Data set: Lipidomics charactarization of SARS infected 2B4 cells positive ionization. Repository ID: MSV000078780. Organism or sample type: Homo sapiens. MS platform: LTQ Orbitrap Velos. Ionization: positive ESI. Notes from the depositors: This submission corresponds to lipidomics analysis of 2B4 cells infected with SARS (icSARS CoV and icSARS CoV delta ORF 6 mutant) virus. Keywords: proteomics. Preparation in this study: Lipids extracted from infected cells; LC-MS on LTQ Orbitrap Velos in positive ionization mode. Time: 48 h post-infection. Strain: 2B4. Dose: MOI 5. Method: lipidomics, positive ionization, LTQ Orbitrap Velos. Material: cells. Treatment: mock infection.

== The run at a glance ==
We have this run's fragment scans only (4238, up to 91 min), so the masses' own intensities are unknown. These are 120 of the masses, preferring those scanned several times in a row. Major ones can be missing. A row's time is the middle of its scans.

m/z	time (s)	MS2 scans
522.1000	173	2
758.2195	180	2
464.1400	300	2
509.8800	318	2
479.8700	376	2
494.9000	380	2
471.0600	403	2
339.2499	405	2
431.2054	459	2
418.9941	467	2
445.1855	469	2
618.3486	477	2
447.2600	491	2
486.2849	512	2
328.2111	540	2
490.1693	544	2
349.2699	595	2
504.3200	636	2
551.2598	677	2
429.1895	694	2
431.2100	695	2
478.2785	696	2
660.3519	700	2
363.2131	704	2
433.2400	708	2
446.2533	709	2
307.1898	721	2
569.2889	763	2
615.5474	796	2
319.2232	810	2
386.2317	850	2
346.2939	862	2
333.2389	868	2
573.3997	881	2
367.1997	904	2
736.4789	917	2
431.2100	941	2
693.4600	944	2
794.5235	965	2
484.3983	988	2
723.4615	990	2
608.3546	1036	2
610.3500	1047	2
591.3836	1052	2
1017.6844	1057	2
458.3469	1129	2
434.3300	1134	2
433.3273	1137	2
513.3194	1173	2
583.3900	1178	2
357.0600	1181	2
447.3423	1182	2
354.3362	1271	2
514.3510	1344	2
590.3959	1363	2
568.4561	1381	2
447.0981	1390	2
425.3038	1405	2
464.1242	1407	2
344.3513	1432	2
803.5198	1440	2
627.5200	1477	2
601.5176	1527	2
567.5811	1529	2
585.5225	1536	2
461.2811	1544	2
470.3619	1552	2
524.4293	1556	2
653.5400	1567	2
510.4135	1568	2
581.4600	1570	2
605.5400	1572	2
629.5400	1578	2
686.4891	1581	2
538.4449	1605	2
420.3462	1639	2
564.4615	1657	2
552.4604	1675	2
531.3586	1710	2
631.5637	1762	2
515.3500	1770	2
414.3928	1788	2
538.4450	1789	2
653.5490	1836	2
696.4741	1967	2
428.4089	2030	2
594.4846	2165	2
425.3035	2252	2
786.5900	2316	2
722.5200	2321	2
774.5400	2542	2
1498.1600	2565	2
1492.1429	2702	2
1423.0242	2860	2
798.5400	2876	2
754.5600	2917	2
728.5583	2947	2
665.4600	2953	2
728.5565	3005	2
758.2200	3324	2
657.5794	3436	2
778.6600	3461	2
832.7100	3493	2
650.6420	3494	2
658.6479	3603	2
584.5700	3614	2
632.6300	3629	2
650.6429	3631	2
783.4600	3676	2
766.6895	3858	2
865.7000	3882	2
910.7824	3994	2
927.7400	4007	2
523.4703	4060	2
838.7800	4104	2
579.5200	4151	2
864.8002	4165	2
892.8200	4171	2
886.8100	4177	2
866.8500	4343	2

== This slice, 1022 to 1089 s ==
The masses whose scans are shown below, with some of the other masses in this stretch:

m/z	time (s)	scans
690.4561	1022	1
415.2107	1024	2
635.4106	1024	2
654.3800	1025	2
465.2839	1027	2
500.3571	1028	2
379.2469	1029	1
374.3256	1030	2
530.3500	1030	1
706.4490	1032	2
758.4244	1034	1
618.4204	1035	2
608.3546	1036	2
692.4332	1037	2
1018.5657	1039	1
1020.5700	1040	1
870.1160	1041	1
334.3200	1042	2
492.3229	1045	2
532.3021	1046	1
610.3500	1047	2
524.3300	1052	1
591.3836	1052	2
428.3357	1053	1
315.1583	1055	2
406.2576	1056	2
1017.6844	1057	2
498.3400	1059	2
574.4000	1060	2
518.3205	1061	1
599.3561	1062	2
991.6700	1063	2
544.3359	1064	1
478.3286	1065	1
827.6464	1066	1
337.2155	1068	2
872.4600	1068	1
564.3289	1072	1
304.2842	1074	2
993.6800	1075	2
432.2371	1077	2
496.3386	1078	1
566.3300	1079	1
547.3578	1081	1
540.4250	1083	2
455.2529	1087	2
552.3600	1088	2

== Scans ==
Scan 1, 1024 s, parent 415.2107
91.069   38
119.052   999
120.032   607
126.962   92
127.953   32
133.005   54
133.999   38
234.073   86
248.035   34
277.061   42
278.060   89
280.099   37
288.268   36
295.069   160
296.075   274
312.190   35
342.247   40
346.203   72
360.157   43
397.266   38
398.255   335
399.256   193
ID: Tentative composition C24H31O6+. A better scan would help confirm this. Much of the strong signal is not assigned to this ion.

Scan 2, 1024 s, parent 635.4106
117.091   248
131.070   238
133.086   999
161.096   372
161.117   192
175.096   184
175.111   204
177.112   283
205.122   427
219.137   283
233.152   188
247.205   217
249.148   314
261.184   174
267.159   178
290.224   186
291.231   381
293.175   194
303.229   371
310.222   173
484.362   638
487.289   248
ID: Fragments with one fitting formula: 161.117 C8H17O3+, 133.086 C6H13O3+, 131.070 C6H11O3+, 117.091 C6H13O2+. Often a marker: 133.086 (polyethylene glycol unit); isomers are possible. No confident formula. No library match.

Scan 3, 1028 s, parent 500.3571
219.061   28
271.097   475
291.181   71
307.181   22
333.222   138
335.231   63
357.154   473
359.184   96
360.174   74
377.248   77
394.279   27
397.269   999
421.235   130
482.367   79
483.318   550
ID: Ion formula C27H50NO7+; adduct and structure open. A better scan would help confirm this. Much of the strong signal is not assigned to this ion.

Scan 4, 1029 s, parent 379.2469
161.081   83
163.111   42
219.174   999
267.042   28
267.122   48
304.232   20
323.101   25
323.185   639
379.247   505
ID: Tentative composition C22H35O5+.
Assigned peaks: 379.247 = C22H35O5+ precursor; 323.185 = C18H27O5+ (loss of C4H8); 267.122 = C14H19O5+; 219.174 = C15H23O+; 163.111 = C11H15O+; 161.081 = C7H13O4+

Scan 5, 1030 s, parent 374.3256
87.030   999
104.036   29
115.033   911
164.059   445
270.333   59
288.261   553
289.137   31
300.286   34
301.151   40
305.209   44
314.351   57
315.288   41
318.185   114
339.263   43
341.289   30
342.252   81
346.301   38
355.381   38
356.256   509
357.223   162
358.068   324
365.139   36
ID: Tentative composition C21H44NO4+. A better scan would help confirm this. Much of the strong signal is not assigned to this ion.

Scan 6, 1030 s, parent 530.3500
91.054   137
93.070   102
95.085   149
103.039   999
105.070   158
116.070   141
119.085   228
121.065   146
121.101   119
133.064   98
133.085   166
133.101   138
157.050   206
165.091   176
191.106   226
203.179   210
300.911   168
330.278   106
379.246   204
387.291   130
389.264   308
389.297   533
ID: Fragments with one fitting formula: 165.091 C10H13O2+, 157.050 C7H9O4+, 133.101 C10H13+, 121.101 C9H13+, 121.065 C8H9O+, 119.085 C9H11+, 116.070 C5H10NO2+, 105.070 C8H9+, 103.039 C4H7O3+, 95.085 C7H11+, 93.070 C7H9+, 91.054 C7H7+. No confident formula. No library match.

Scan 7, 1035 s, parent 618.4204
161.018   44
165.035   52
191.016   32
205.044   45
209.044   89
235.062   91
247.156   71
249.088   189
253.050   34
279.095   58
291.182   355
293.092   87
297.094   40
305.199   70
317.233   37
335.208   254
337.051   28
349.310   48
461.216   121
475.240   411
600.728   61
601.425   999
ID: Tentative composition C32H60NO10+. A better scan would help confirm this. Much of the strong signal is not assigned to this ion.

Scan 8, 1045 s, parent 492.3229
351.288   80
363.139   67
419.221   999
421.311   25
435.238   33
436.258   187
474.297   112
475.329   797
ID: Tentative composition C28H47NO4P+. A better scan would help confirm this.

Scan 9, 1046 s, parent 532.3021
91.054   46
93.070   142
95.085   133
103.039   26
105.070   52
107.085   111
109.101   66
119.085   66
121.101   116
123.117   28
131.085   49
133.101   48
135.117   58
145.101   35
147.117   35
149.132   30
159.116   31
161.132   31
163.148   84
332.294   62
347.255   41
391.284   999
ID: Ion formula C26H47NO8P+; adduct and structure open.
Assigned peaks: 391.284 = C24H39O4+; 332.294 = C22H38NO+; 163.148 = C12H19+; 135.117 = C10H15+; 133.101 = C10H13+; 131.085 = C10H11+; 121.101 = C9H13+; 119.085 = C9H11+; 109.101 = C8H13+; 107.085 = C8H11+; 105.070 = C8H9+; 95.085 = C7H11+; 93.070 = C7H9+; 91.054 = C7H7+

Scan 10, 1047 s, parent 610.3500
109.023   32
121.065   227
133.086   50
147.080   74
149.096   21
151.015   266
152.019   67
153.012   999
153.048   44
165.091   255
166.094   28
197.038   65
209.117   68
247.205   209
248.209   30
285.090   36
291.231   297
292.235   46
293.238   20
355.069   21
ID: Fragments with one fitting formula: 133.086 C6H13O3+, 121.065 C8H9O+. No confident formula. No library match.

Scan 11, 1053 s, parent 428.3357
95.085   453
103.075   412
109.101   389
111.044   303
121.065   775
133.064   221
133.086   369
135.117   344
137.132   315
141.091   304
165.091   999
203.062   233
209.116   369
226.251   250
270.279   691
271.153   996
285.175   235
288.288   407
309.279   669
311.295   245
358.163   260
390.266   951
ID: Tentative composition C24H46NO5+. A better scan would help confirm this.
Assigned peaks: 311.295 = C20H39O2+; 309.279 = C20H37O2+; 271.153 = C14H23O5+; 270.279 = C17H36NO+; 209.116 = C12H17O3+; 165.091 = C10H13O2+; 141.091 = C8H13O2+; 137.132 = C10H17+; 135.117 = C10H15+; 133.064 = C9H9O+; 121.065 = C8H9O+; 111.044 = C6H7O2+; 109.101 = C8H13+; 103.075 = C5H11O2+; 95.085 = C7H11+

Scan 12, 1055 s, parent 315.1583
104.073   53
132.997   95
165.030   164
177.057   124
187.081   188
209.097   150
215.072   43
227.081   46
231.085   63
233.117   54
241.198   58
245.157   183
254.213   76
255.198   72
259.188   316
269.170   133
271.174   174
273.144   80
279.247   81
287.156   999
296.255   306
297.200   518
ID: Tentative composition C19H23O4+. A better scan would help confirm this. Much of the strong signal is not assigned to this ion.

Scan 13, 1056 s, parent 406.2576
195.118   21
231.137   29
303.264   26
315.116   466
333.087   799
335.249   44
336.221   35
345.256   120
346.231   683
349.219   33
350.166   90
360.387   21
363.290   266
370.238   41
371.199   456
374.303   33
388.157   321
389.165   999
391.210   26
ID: Tentative composition C23H36NO5+. A better scan would help confirm this. Much of the strong signal is not assigned to this ion.

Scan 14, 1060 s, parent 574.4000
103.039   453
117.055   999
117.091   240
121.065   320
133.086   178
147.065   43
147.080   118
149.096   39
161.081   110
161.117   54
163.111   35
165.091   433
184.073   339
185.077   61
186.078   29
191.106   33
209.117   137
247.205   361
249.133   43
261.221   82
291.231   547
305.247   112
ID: Fragments with one fitting formula: 161.117 C8H17O3+, 133.086 C6H13O3+, 121.065 C8H9O+, 117.091 C6H13O2+, 117.055 C5H9O3+, 103.039 C4H7O3+. Often a marker: 133.086 (polyethylene glycol unit); isomers are possible. No confident formula. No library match.

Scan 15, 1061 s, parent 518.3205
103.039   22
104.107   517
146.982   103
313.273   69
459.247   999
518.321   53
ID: Likely the lipid LPC 16:0 (C24H50NO7P, [M+Na]+).
Assigned peaks: 518.321 = C24H50NNaO7P+ precursor; 459.247 = C21H41NaO7P+ (loss of C3H9N); 313.273 = C19H37O3+; 146.982 = C2H5NaO4P+; 104.107 = C5H14NO+

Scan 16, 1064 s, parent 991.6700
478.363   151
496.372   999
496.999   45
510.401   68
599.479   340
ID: Comes out with scan 15, and the two masses fit one molecule, C24H50NO7P, as [M+Na]+ there and [2M+H]+ here. So this ion is probably C48H101N2O14P2+.
Assigned peaks: 599.479 = C35H68O5P+; 510.401 = C26H56NO8+; 478.363 = C25H53NO5P+

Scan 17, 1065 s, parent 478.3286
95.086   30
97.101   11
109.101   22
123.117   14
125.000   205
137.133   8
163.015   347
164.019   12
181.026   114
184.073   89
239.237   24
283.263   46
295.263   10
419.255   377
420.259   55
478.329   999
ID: Likely the lipid LPC O-16:2 (C24H48NO6P, [M+H]+).
Assigned peaks: 478.329 = C24H49NO6P+ precursor; 419.255 = C21H40O6P+ (loss of C3H9N); 283.263 = C18H35O2+; 239.237 = C16H31O+; 184.073 = C5H15NO4P+; 181.026 = C5H10O5P+; 163.015 = C5H8O4P+; 125.000 = C2H6O4P+; 109.101 = C8H13+; 95.086 = C7H11+

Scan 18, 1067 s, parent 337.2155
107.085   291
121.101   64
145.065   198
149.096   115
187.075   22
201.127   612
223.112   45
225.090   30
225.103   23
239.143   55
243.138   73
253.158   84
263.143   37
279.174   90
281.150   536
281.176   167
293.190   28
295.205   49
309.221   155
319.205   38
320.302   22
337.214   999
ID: Losses from the precursor: CO to 309.221. Fragments with one fitting formula: 149.096 C10H13O+, 121.101 C9H13+, 107.085 C8H11+. No confident formula. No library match.

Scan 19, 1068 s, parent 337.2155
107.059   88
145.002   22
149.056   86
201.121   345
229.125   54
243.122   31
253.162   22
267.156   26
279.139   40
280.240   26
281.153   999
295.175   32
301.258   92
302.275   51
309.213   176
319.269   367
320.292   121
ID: Tentative composition C23H29O2+. Much of the strong signal is not assigned to this ion.

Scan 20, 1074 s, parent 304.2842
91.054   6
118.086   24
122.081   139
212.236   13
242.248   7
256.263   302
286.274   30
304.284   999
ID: Tentatively N,N-bis(2-hydroxyethyl)tridecan-1-amine oxide, CCCCCCCCCCCCC[N+]([O-])(CCO)CCO or a related isomer (C17H37NO3, [M+H]+). Likely class: Organonitrogen compounds.
Structure candidates for C17H37NO3 [M+H]+, most likely first: N,N-bis(2-hydroxyethyl)tridecan-1-amine oxide, CCCCCCCCCCCCC[N+]([O-])(CCO)CCO, p=0.39; something else, p=0.61
Assigned peaks: 304.284 = C17H38NO3+ precursor; 286.274 = C17H36NO2+ (loss of H2O); 256.263 = C16H34NO+ (loss of CH4O2); 212.236 = C14H30N+ (loss of C3H8O3); 122.081 = C4H12NO3+; 118.086 = C5H12NO2+

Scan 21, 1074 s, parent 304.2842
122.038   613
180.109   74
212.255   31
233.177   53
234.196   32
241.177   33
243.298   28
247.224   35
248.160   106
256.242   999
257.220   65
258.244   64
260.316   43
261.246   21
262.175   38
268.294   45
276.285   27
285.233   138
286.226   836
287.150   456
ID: Tentative composition C17H38NO3+. A better scan would help confirm this. Much of the strong signal is not assigned to this ion.

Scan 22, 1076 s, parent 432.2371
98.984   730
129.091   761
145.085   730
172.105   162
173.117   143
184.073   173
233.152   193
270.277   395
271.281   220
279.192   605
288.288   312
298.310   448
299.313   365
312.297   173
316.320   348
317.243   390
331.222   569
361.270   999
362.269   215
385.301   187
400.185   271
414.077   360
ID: Fragments with one fitting formula: 173.117 C9H17O3+, 129.091 C7H13O2+. No confident formula. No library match.

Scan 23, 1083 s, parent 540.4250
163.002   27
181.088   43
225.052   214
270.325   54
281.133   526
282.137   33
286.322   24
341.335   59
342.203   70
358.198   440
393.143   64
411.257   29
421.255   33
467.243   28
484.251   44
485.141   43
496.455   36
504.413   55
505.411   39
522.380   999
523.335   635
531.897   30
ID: Tentative composition C31H58NO6+. Much of the strong signal is not assigned to this ion.

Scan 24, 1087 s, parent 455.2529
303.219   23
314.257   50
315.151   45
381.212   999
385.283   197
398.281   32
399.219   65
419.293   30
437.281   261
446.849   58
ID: Tentative composition C26H35N2O5+. Much of the strong signal is not assigned to this ion.

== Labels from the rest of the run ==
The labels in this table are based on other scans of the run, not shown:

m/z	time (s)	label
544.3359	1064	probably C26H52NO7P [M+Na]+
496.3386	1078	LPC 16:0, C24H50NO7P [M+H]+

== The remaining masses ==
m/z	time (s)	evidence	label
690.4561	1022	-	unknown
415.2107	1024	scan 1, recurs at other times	tentatively C24H31O6+ (the spectrum may be mixed) (perhaps background, or a peak's tail)
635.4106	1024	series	likely an ethoxylated polymer, one of a series 44.026 Da apart in neutral mass
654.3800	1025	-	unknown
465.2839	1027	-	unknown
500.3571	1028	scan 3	probably C27H50NO7+ (the spectrum may be mixed), in a PEG-type series, so probably a contaminant
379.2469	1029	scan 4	tentatively C22H35O5+
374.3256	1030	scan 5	tentatively C21H44NO4+ (the spectrum may be mixed)
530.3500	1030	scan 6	unknown
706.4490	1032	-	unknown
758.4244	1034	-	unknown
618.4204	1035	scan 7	tentatively C32H60NO10+ (the spectrum may be mixed)
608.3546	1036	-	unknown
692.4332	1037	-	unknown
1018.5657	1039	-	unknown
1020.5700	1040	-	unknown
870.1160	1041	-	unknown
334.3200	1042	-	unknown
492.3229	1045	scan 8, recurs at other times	tentatively C28H47NO4P+ (perhaps background, or a peak's tail)
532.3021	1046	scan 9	C26H47NO8P+
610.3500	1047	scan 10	unknown
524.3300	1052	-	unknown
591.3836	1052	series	likely an ethoxylated polymer, one of a series 44.026 Da apart in neutral mass
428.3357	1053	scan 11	tentatively C24H46NO5+
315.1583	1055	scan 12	tentatively C19H23O4+ (the spectrum may be mixed)
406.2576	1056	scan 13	tentatively C23H36NO5+ (the spectrum may be mixed)
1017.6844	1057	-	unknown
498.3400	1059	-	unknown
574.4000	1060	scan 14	unknown
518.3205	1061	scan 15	likely LPC 16:0, C24H50NO7P [M+Na]+
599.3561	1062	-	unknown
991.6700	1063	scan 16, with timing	probably [2M+H]+ of the molecule that gives 518.3205 (likely LPC 16:0)
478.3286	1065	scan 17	likely LPC O-16:2, C24H48NO6P [M+H]+
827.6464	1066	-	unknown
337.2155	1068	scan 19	tentatively C23H29O2+ (the spectrum may be mixed)
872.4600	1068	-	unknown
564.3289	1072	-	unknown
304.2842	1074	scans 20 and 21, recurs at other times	tentatively N,N-bis(2-hydroxyethyl)tridecan-1-amine oxide or an isomer, C17H37NO3 [M+H]+, usually a lab contaminant (perhaps background, or a peak's tail)
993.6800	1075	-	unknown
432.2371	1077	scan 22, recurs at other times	unknown (perhaps background, or a peak's tail)
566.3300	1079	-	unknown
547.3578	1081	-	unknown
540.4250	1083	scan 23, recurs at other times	tentatively C31H58NO6+ (the spectrum may be mixed) (perhaps background, or a peak's tail)
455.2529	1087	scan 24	tentatively C26H35N2O5+ (the spectrum may be mixed)
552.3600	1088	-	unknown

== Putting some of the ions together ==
- At 1061 s, 2 masses probably come from one molecule, likely LPC 16:0 (C24H50NO7P): 518.3205 [M+Na]+ and 991.6700 [2M+H]+.